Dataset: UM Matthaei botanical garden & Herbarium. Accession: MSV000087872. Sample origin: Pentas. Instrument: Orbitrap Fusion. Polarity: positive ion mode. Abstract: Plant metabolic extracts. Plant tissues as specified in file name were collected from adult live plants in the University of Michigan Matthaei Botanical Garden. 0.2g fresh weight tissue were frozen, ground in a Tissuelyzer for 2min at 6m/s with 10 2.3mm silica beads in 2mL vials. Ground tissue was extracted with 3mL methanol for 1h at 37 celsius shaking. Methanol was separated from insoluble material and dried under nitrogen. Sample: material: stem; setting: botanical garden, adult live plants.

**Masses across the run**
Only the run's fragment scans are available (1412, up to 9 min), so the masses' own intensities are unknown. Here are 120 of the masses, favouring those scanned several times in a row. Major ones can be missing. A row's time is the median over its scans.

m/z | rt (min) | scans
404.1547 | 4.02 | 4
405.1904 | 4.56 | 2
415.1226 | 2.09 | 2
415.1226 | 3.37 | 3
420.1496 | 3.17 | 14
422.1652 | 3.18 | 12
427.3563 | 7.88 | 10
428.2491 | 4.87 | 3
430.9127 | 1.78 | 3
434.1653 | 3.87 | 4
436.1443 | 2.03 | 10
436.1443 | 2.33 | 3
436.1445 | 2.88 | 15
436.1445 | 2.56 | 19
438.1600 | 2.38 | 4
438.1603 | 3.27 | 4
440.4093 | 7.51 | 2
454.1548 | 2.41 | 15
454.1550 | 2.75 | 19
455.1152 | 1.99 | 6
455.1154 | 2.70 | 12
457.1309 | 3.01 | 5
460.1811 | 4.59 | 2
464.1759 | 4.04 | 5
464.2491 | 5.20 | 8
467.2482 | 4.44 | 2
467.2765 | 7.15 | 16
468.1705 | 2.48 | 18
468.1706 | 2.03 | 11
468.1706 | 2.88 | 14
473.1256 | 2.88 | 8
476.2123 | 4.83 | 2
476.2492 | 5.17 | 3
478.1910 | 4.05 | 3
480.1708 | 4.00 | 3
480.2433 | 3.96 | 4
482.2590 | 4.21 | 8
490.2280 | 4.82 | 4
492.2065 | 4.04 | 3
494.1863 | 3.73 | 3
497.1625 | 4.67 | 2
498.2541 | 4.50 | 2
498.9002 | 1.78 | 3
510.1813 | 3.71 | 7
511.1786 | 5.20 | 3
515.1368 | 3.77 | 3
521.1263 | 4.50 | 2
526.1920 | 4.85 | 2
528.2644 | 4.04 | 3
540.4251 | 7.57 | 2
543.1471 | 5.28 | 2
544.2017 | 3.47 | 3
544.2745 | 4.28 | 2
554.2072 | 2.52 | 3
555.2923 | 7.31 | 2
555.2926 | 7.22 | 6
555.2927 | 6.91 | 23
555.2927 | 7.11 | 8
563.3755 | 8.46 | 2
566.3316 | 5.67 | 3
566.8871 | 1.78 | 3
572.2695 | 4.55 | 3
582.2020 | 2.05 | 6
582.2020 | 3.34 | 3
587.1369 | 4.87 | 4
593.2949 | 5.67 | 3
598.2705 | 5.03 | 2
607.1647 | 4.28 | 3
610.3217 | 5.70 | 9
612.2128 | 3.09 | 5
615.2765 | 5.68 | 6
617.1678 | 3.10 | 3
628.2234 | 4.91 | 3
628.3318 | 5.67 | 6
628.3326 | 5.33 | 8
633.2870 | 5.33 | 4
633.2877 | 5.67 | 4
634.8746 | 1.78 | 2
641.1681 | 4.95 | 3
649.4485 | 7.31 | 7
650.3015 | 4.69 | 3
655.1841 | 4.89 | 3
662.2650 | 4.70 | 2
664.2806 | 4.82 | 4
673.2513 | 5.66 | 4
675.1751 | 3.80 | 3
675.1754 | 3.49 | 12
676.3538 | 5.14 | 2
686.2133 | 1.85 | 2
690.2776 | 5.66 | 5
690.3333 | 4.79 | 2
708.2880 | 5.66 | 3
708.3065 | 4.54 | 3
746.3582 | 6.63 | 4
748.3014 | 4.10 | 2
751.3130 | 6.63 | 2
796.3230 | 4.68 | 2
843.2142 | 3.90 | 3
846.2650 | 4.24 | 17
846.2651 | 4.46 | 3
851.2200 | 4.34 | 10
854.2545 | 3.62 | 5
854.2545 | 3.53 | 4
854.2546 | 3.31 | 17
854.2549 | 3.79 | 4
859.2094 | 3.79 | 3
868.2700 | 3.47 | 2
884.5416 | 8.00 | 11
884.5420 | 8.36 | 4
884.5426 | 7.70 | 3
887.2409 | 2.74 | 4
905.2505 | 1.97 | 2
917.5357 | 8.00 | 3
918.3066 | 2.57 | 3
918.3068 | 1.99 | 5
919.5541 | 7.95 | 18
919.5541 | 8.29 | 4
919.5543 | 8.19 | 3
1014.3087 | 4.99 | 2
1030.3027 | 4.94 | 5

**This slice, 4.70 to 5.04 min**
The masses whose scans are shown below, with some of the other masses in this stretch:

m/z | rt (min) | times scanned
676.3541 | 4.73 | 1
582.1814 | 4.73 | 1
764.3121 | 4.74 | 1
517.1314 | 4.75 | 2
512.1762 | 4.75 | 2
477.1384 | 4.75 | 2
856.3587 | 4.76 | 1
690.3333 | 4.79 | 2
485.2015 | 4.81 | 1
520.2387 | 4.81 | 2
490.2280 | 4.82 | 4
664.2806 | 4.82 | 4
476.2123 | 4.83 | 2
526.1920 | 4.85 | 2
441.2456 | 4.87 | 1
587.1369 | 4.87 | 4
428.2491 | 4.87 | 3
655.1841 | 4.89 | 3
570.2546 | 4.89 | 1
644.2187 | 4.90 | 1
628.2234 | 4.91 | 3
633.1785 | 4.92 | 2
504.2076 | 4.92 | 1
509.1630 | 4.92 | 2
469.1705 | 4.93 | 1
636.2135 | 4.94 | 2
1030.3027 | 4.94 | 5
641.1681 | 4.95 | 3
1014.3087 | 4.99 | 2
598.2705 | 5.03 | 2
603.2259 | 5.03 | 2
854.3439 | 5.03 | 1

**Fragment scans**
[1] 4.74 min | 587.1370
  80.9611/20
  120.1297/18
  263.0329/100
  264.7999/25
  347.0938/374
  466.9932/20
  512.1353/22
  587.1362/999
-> Ion formula C26H28NaO14+; adduct and structure open. Class: Anthracenes.
Fragment ions: 587.1362 precursor; 347.0938 C12H20NaO10+
Possible structures for C26H28O14 [M+Na]+ (probability): O=C1c2cccc(O)c2C(=O)c2c(OC3OC(CO)C(OC4OC(CO)C(O)C(O)C4O)C(O)C3O)cccc21: 21%; not listed: 79%

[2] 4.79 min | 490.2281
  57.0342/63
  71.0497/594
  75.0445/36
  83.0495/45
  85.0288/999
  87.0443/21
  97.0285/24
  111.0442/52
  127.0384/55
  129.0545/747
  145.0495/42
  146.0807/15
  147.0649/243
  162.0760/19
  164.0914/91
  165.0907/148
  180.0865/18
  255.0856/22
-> Tentatively Eugenol rutinoside, C=CCc1ccc(OC2OC(COC3OC(C)C(O)C(O)C3O)C(O)C(O)C2O)c(OC)c1 or a related isomer (C22H32O11, [M+NH4]+).
Fragment ions: 165.0907 C10H13O2+; 164.0914 C6H14NO4+; 147.0649 C6H11O4+; 145.0495 C6H9O4+; 129.0545 C6H9O3+; 127.0384 C6H7O3+; 111.0442 C6H7O2+; 85.0288 C4H5O2+; 83.0495 C5H7O+; 71.0497 C4H7O+; 57.0342 C3H5O+
Possible structures for C22H32O11 [M+NH4]+ (probability): Eugenol rutinoside, C=CCc1ccc(OC2OC(COC3OC(C)C(O)C(O)C3O)C(O)C(O)C2O)c(OC)c1: 35%; not listed: 65%

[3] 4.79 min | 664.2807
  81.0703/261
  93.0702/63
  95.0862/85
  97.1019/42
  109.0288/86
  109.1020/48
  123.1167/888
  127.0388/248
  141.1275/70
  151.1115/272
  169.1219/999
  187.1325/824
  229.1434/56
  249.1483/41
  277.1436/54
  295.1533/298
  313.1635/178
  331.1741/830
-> Ranked ion formulas (unconfirmed): C29H46NO16+ 0.88. The first would be C29H42O16 as [M+NH4]+. If C29H46NO16+: peaks explained: 331.1741 C16H27O7+, 313.1635 C16H25O6+, 295.1533 C16H23O5+, 277.1436 C16H21O4+, 249.1483 C15H21O3+, 229.1434 C12H21O4+, 187.1325 C10H19O3+, 169.1219 C10H17O2+, 151.1115 C10H15O+, 141.1275 C9H17O+, 127.0388 C6H7O3+, 123.1167 C9H15+, 109.0288 C6H5O2+, 97.1019 C7H13+, 95.0862 C7H11+, 93.0702 C7H9+, 81.0703 C6H9+. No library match.

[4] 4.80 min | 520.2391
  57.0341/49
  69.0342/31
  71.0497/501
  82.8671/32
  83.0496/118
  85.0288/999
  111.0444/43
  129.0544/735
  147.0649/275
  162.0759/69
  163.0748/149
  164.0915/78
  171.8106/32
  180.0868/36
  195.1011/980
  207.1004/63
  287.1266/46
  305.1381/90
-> Tentatively C=CCc1cc(OC)c(OC2OC(COC3OC(C)C(O)C(O)C3O)C(O)C(O)C2O)c(OC)c1 or a related isomer (C23H34O12, [M+NH4]+). Class: Organooxygen compounds.
Fragment ions: 207.1004 C12H15O3+; 195.1011 C11H15O3+; 164.0915 C6H14NO4+; 163.0748 C10H11O2+; 162.0759 C6H12NO4+; 147.0649 C6H11O4+; 129.0544 C6H9O3+; 111.0444 C6H7O2+; 85.0288 C4H5O2+; 83.0496 C5H7O+; 71.0497 C4H7O+; 57.0341 C3H5O+
Possible structures for C23H34O12 [M+NH4]+ (probability): C=CCc1cc(OC)c(OC2OC(COC3OC(C)C(O)C(O)C3O)C(O)C(O)C2O)c(OC)c1: 38%; not listed: 62%

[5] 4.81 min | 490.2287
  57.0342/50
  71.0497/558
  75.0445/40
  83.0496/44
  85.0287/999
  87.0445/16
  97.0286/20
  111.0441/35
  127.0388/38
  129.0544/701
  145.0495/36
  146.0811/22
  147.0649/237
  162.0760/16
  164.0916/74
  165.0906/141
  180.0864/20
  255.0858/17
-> Tentatively Eugenol rutinoside, C=CCc1ccc(OC2OC(COC3OC(C)C(O)C(O)C3O)C(O)C(O)C2O)c(OC)c1 or a related isomer (C22H32O11, [M+NH4]+).
Fragment ions: 165.0906 C10H13O2+; 164.0916 C6H14NO4+; 147.0649 C6H11O4+; 129.0544 C6H9O3+; 85.0287 C4H5O2+; 83.0496 C5H7O+; 75.0445 C3H7O2+; 71.0497 C4H7O+; 57.0342 C3H5O+
Possible structures for C22H32O11 [M+NH4]+ (probability): Eugenol rutinoside, C=CCc1ccc(OC2OC(COC3OC(C)C(O)C(O)C3O)C(O)C(O)C2O)c(OC)c1: 35%; not listed: 65%

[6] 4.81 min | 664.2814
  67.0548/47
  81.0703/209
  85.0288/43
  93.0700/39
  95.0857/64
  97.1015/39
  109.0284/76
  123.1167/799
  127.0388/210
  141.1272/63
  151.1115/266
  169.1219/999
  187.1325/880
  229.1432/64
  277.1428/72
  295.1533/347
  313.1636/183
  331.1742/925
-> Ranked ion formulas (unconfirmed): C29H46NO16+ 0.70. The first would be C29H42O16 as [M+NH4]+. If C29H46NO16+: assigned product ions: 331.1742 C16H27O7+, 313.1636 C16H25O6+, 295.1533 C16H23O5+, 277.1428 C16H21O4+, 229.1432 C12H21O4+, 187.1325 C10H19O3+, 169.1219 C10H17O2+, 151.1115 C10H15O+, 141.1272 C9H17O+, 127.0388 C6H7O3+, 123.1167 C9H15+, 109.0284 C6H5O2+, 95.0857 C7H11+, 85.0288 C4H5O2+, 81.0703 C6H9+, 67.0548 C5H7+. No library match.

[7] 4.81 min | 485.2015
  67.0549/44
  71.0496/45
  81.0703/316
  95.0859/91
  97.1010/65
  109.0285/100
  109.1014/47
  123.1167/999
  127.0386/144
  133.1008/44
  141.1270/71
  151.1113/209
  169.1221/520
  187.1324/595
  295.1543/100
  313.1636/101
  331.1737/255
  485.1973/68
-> Ion formula probably C23H33O11+. This ion alone may not settle the call.
Fragment ions: 485.1973 precursor; 331.1737 C16H27O7+ (loss of C7H6O4); 313.1636 C16H25O6+ (loss of C7H8O5); 295.1543 C16H23O5+ (loss of C7H10O6); 187.1324 C10H19O3+; 169.1221 C10H17O2+; 151.1113 C10H15O+; 141.1270 C9H17O+; 133.1008 C10H13+; 127.0386 C6H7O3+; 123.1167 C9H15+; 109.1014 C8H13+; 109.0285 C6H5O2+; 97.1010 C7H13+; 95.0859 C7H11+; 81.0703 C6H9+; 71.0496 C4H7O+; 67.0549 C5H7+

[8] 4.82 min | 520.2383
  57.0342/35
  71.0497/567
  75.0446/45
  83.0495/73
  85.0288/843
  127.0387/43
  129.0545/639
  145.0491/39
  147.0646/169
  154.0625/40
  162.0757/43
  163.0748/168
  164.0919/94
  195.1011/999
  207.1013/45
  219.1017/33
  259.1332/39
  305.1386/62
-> Tentatively C=CCc1cc(OC)c(OC2OC(COC3OC(C)C(O)C(O)C3O)C(O)C(O)C2O)c(OC)c1 or a related isomer (C23H34O12, [M+NH4]+). Class: Organooxygen compounds.
Fragment ions: 207.1013 C12H15O3+; 195.1011 C11H15O3+; 164.0919 C6H14NO4+; 163.0748 C10H11O2+; 162.0757 C6H12NO4+; 147.0646 C6H11O4+; 129.0545 C6H9O3+; 127.0387 C6H7O3+; 85.0288 C4H5O2+; 83.0495 C5H7O+; 75.0446 C3H7O2+; 71.0497 C4H7O+
Possible structures for C23H34O12 [M+NH4]+ (probability): C=CCc1cc(OC)c(OC2OC(COC3OC(C)C(O)C(O)C3O)C(O)C(O)C2O)c(OC)c1: 38%; not listed: 62%

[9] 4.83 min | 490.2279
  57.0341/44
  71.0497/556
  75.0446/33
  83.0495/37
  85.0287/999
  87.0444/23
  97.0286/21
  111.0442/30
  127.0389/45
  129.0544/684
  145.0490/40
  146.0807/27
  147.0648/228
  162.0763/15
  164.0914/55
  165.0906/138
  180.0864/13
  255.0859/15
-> Tentatively Eugenol rutinoside, C=CCc1ccc(OC2OC(COC3OC(C)C(O)C(O)C3O)C(O)C(O)C2O)c(OC)c1 or a related isomer (C22H32O11, [M+NH4]+).
Fragment ions: 165.0906 C10H13O2+; 164.0914 C6H14NO4+; 147.0648 C6H11O4+; 145.0490 C6H9O4+; 129.0544 C6H9O3+; 127.0389 C6H7O3+; 85.0287 C4H5O2+; 71.0497 C4H7O+; 57.0341 C3H5O+
Possible structures for C22H32O11 [M+NH4]+ (probability): Eugenol rutinoside, C=CCc1ccc(OC2OC(COC3OC(C)C(O)C(O)C3O)C(O)C(O)C2O)c(OC)c1: 35%; not listed: 65%

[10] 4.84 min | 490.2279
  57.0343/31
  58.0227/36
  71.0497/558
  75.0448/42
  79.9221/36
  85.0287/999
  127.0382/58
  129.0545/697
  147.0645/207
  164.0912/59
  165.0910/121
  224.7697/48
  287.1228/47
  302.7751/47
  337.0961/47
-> Tentatively Eugenol rutinoside, C=CCc1ccc(OC2OC(COC3OC(C)C(O)C(O)C3O)C(O)C(O)C2O)c(OC)c1 or a related isomer (C22H32O11, [M+NH4]+).
Fragment ions: 165.0910 C10H13O2+; 164.0912 C6H14NO4+; 147.0645 C6H11O4+; 129.0545 C6H9O3+; 127.0382 C6H7O3+; 85.0287 C4H5O2+; 75.0448 C3H7O2+; 71.0497 C4H7O+
Possible structures for C22H32O11 [M+NH4]+ (probability): Eugenol rutinoside, C=CCc1ccc(OC2OC(COC3OC(C)C(O)C(O)C3O)C(O)C(O)C2O)c(OC)c1: 35%; not listed: 65%

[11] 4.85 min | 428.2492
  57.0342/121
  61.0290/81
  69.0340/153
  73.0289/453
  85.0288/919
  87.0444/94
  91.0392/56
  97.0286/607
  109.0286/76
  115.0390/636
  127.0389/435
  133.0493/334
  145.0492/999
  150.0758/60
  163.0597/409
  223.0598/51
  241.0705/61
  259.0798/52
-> Likely formula C18H34O10 ([M+NH4]+, ion C18H38NO10+). Class: Fatty Acyls.
Fragment ions: 223.0598 C11H11O5+; 163.0597 C6H11O5+; 150.0758 C5H12NO4+; 145.0492 C6H9O4+; 133.0493 C5H9O4+; 127.0389 C6H7O3+; 115.0390 C5H7O3+; 109.0286 C6H5O2+; 97.0286 C5H5O2+; 91.0392 C3H7O3+; 87.0444 C4H7O2+; 85.0288 C4H5O2+; 73.0289 C3H5O2+; 69.0340 C4H5O+; 61.0290 C2H5O2+; 57.0342 C3H5O+
Possible structures for C18H34O10 [M+NH4]+ (probability): CCCCCCCOC1OC(COC2OCC(O)C(O)C2O)C(O)C(O)C1O (in silico): 20%; not listed: 80%

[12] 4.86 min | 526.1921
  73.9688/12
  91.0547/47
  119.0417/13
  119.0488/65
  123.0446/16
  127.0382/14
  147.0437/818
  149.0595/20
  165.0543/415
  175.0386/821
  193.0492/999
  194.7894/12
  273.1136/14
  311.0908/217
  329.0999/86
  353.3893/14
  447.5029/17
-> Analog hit: Asperulosidic acid | CC(=O)OCC1=CC(O)C2C(C(=O)O)=COC(OC3OC(CO)C(O)C(O)C3O)C12 | [M+NH4]+ | delta +76.0313 | +C6H4. Ion C24H32NO12+, neutral C24H28O12. The scaffold is a hypothesis.
Fragment ions: 193.0492 C10H9O4+; 175.0386 C10H7O3+; 165.0543 C9H9O3+; 149.0595 C9H9O2+; 147.0437 C9H7O2+; 123.0446 C7H7O2+; 119.0488 C8H7O+; 91.0547 C7H7+

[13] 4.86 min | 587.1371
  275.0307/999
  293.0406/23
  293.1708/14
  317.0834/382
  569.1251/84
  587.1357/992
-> [M+Na]+ of C26H28O14: lucidin 3-O-beta-primveroside, O=C1c2ccccc2C(=O)c2c1cc(OC1OC(COC3OCC(O)C(O)C3O)C(O)C(O)C1O)c(CO)c2O, or an isomer much like it. Class: Anthracenes.
Fragment ions: 587.1357 precursor; 569.1251 C26H26NaO13+ (loss of H2O); 317.0834 C11H18NaO9+; 275.0307 C15H8NaO4+

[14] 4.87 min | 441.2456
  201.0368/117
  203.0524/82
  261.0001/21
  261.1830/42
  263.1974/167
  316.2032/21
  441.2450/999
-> Likely formula C21H38O8 ([M+Na]+, ion C21H38NaO8+).
Fragment ions: 441.2450 precursor; 316.2032 C20H28O3+•; 263.1974 C15H28NaO2+ (loss of C6H10O6); 261.1830 C15H26NaO2+ (loss of C6H12O6); 203.0524 C6H12NaO6+; 201.0368 C6H10NaO6+

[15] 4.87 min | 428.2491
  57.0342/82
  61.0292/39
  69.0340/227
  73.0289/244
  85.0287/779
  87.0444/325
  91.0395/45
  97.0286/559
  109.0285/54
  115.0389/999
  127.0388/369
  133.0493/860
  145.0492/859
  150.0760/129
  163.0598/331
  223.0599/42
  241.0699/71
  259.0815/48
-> Likely formula C18H34O10 ([M+NH4]+, ion C18H38NO10+). Class: Fatty Acyls.
Fragment ions: 223.0599 C11H11O5+; 163.0598 C6H11O5+; 150.0760 C5H12NO4+; 145.0492 C6H9O4+; 133.0493 C5H9O4+; 127.0388 C6H7O3+; 115.0389 C5H7O3+; 109.0285 C6H5O2+; 97.0286 C5H5O2+; 91.0395 C3H7O3+; 87.0444 C4H7O2+; 85.0287 C4H5O2+; 73.0289 C3H5O2+; 69.0340 C4H5O+; 57.0342 C3H5O+

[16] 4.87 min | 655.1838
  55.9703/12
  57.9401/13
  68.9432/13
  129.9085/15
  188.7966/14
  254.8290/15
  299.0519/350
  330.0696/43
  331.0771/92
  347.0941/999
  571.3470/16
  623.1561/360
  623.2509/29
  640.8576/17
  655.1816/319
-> Likely formula C27H36O17 ([M+Na]+, ion C27H36NaO17+).
Fragment ions: 655.1816 precursor; 623.1561 C26H32NaO16+ (loss of CH4O); 347.0941 C12H20NaO10+; 331.0771 C15H16NaO7+; 299.0519 C14H12NaO6+

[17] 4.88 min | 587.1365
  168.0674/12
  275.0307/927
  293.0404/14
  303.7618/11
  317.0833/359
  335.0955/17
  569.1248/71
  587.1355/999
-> [M+Na]+, C26H28O14, O=C1c2ccccc2C(=O)c2c1cc(OC1OC(COC3OCC(O)C(O)C3O)C(O)C(O)C1O)c(CO)c2O, lucidin 3-O-beta-primveroside [level 2] No standard was run, so an isomer is possible.
Fragment ions: 587.1355 precursor; 569.1248 C26H26NaO13+ (loss of H2O); 317.0833 C11H18NaO9+; 293.0404 C15H10NaO5+; 275.0307 C15H8NaO4+

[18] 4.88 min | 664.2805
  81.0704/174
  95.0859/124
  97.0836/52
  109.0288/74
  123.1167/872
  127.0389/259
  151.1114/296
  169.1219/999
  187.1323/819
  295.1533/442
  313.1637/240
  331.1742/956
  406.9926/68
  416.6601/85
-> Formula C29H42O16 ([M+NH4]+), rings plus double bonds: 9. No structure assigned.
Fragment ions: 331.1742 C16H27O7+; 313.1637 C16H25O6+; 295.1533 C16H23O5+; 187.1323 C10H19O3+; 169.1219 C10H17O2+; 151.1114 C10H15O+; 127.0389 C6H7O3+; 123.1167 C9H15+; 109.0288 C6H5O2+; 95.0859 C7H11+; 81.0704 C6H9+

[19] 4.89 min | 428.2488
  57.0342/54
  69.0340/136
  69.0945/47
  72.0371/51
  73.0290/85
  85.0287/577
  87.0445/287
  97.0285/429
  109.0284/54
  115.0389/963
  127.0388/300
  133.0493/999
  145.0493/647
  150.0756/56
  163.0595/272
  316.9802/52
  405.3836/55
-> Likely formula C18H34O10 ([M+NH4]+, ion C18H38NO10+). Class: Fatty Acyls.
Fragment ions: 163.0595 C6H11O5+; 150.0756 C5H12NO4+; 145.0493 C6H9O4+; 133.0493 C5H9O4+; 127.0388 C6H7O3+; 115.0389 C5H7O3+; 109.0284 C6H5O2+; 97.0285 C5H5O2+; 87.0445 C4H7O2+; 85.0287 C4H5O2+; 73.0290 C3H5O2+; 69.0340 C4H5O+; 57.0342 C3H5O+

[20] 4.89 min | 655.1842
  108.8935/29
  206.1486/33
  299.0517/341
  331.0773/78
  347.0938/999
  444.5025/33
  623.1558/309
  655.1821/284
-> Likely formula C27H36O17 ([M+Na]+, ion C27H36NaO17+).
Fragment ions: 655.1821 precursor; 623.1558 C26H32NaO16+ (loss of CH4O); 347.0938 C12H20NaO10+; 331.0773 C15H16NaO7+; 299.0517 C14H12NaO6+

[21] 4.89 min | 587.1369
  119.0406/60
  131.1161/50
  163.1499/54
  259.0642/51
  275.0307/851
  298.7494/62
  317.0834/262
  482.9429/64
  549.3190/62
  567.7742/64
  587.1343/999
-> [M+Na]+ of C26H28O14; probably lucidin 3-O-beta-primveroside, O=C1c2ccccc2C(=O)c2c1cc(OC1OC(COC3OCC(O)C(O)C3O)C(O)C(O)C1O)c(CO)c2O or a near isomer. Class: Anthracenes.
Fragment ions: 587.1343 precursor; 317.0834 C11H18NaO9+; 275.0307 C15H8NaO4+

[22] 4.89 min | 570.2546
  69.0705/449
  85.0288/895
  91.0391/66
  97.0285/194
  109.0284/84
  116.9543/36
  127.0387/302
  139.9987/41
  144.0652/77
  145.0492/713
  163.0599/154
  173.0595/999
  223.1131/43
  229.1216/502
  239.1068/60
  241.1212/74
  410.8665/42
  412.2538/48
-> Likely formula C27H36O12 ([M+NH4]+, ion C27H40NO12+). Class: Organooxygen compounds.
Fragment ions: 241.1212 C16H17O2+; 239.1068 C16H15O2+; 229.1216 C15H17O2+; 173.0595 C11H9O2+; 163.0599 C6H11O5+; 145.0492 C6H9O4+; 127.0387 C6H7O3+; 109.0284 C6H5O2+; 97.0285 C5H5O2+; 91.0391 C3H7O3+; 85.0288 C4H5O2+; 69.0705 C5H9+

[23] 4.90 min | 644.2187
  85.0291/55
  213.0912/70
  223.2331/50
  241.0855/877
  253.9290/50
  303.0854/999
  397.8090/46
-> Ion formula probably C28H38NO16+.
Fragment ions: 303.0854 C16H15O6+; 241.0855 C15H13O3+; 213.0912 C14H13O2+; 85.0291 C4H5O2+
Possible structures for C28H34O16 [M+NH4]+ (probability): COc1cc(OC2OC(COC3OC(CO)C(O)C(O)C3O)C(O)C(O)C2O)c2c(O)c3c(=O)oc(C)cc3c(OC)c2c1: 13%; COc1ccc(C2CC(=O)c3c(O)cc(OC4OC(CO)C(O)C(O)C4O)cc3O2)cc1OC1OC(CO)C(O)C(O)C1O: 5%; COc1cc(C2Oc3cc(O)cc(O)c3C=C2OC2OC(CO)C(O)C(O)C2OC2OC(CO)C(O)C(O)C2O)ccc1O: 4%; 5-O-Methyleriodictyol 7-glucosyl-(1->4)-galactoside, COc1cc(OC2OC(CO)C(OC3OC(CO)C(O)C(O)C3O)C(O)C2O)cc2c1C(=O)CC(c1ccc(O)c(O)c1)O2: 4%; not listed: 74%

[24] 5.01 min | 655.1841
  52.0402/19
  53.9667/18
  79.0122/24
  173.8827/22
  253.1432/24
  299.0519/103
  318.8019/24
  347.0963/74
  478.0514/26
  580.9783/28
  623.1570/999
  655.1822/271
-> Ion formula probably C27H36NaO17+.
Fragment ions: 655.1822 precursor; 623.1570 C26H32NaO16+ (loss of CH4O); 347.0963 C14H19O10+; 299.0519 C14H12NaO6+

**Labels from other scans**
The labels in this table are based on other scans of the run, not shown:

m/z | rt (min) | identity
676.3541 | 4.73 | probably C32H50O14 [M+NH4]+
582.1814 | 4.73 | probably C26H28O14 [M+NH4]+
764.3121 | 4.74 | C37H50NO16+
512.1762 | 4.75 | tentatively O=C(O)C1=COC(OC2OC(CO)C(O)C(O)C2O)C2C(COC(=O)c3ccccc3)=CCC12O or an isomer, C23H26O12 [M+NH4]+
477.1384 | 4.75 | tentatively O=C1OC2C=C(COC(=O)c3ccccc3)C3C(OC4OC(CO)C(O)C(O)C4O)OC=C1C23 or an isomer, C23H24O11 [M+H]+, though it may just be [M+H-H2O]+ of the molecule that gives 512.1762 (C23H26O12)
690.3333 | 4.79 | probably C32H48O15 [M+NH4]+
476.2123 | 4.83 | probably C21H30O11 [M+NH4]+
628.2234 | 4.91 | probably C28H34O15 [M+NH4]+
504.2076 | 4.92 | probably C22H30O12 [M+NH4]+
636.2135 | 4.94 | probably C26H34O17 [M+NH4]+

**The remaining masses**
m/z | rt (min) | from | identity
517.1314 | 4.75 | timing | probably [M+Na]+ of the molecule that gives 512.1762 (C23H26O12)
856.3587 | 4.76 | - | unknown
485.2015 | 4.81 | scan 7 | tentatively C23H33O11+
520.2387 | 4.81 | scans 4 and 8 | tentatively C=CCc1cc(OC)c(OC2OC(COC3OC(C)C(O)C(O)C3O)C(O)C(O)C2O)c(OC)c1 or an isomer, C23H34O12 [M+NH4]+
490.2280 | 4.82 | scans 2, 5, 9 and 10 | tentatively Eugenol rutinoside or an isomer, C22H32O11 [M+NH4]+
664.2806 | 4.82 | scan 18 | probably C29H42O16 [M+NH4]+
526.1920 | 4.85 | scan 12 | probably C24H28O12 [M+NH4]+
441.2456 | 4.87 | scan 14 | probably C21H38O8 [M+Na]+
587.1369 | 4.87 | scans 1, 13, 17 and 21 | lucidin 3-O-beta-primveroside or an isomer, C26H28O14 [M+Na]+
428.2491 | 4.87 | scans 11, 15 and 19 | probably C18H34O10 [M+NH4]+
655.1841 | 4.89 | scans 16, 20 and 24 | probably C27H36O17 [M+Na]+
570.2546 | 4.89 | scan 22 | probably C27H36O12 [M+NH4]+
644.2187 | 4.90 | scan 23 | tentatively C28H38NO16+
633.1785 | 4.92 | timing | probably [M+Na]+ of the molecule that gives 628.2234 (C28H34O15)
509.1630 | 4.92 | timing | probably [M+Na]+ of the molecule that gives 504.2076 (C22H30O12)
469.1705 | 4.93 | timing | probably [M+H-H2O]+ of the molecule that gives 504.2076 (C22H30O12)
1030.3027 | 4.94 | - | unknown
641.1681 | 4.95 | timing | probably [M+Na]+ of the molecule that gives 636.2135 (C26H34O17)
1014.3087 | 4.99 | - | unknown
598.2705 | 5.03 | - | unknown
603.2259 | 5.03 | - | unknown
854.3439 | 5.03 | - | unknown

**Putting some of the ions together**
- At 4.75 min, 2 masses probably come from one molecule, tentatively O=C(O)C1=COC(OC2OC(CO)C(O)C(O)C2O)C2C(COC(=O)c3ccccc3)=CCC12O or an isomer (C23H26O12): 512.1762 [M+NH4]+ and 517.1314 [M+Na]+.
- At 4.91 min, 2 masses probably come from one molecule, C28H34O15: 628.2234 [M+NH4]+ and 633.1785 [M+Na]+.
- At 4.92 min, 3 masses probably come from one molecule, C22H30O12: 504.2076 [M+NH4]+, 509.1630 [M+Na]+ and 469.1705 [M+H-H2O]+.
- At 4.94 min, 2 masses probably come from one molecule, C26H34O17: 636.2135 [M+NH4]+ and 641.1681 [M+Na]+.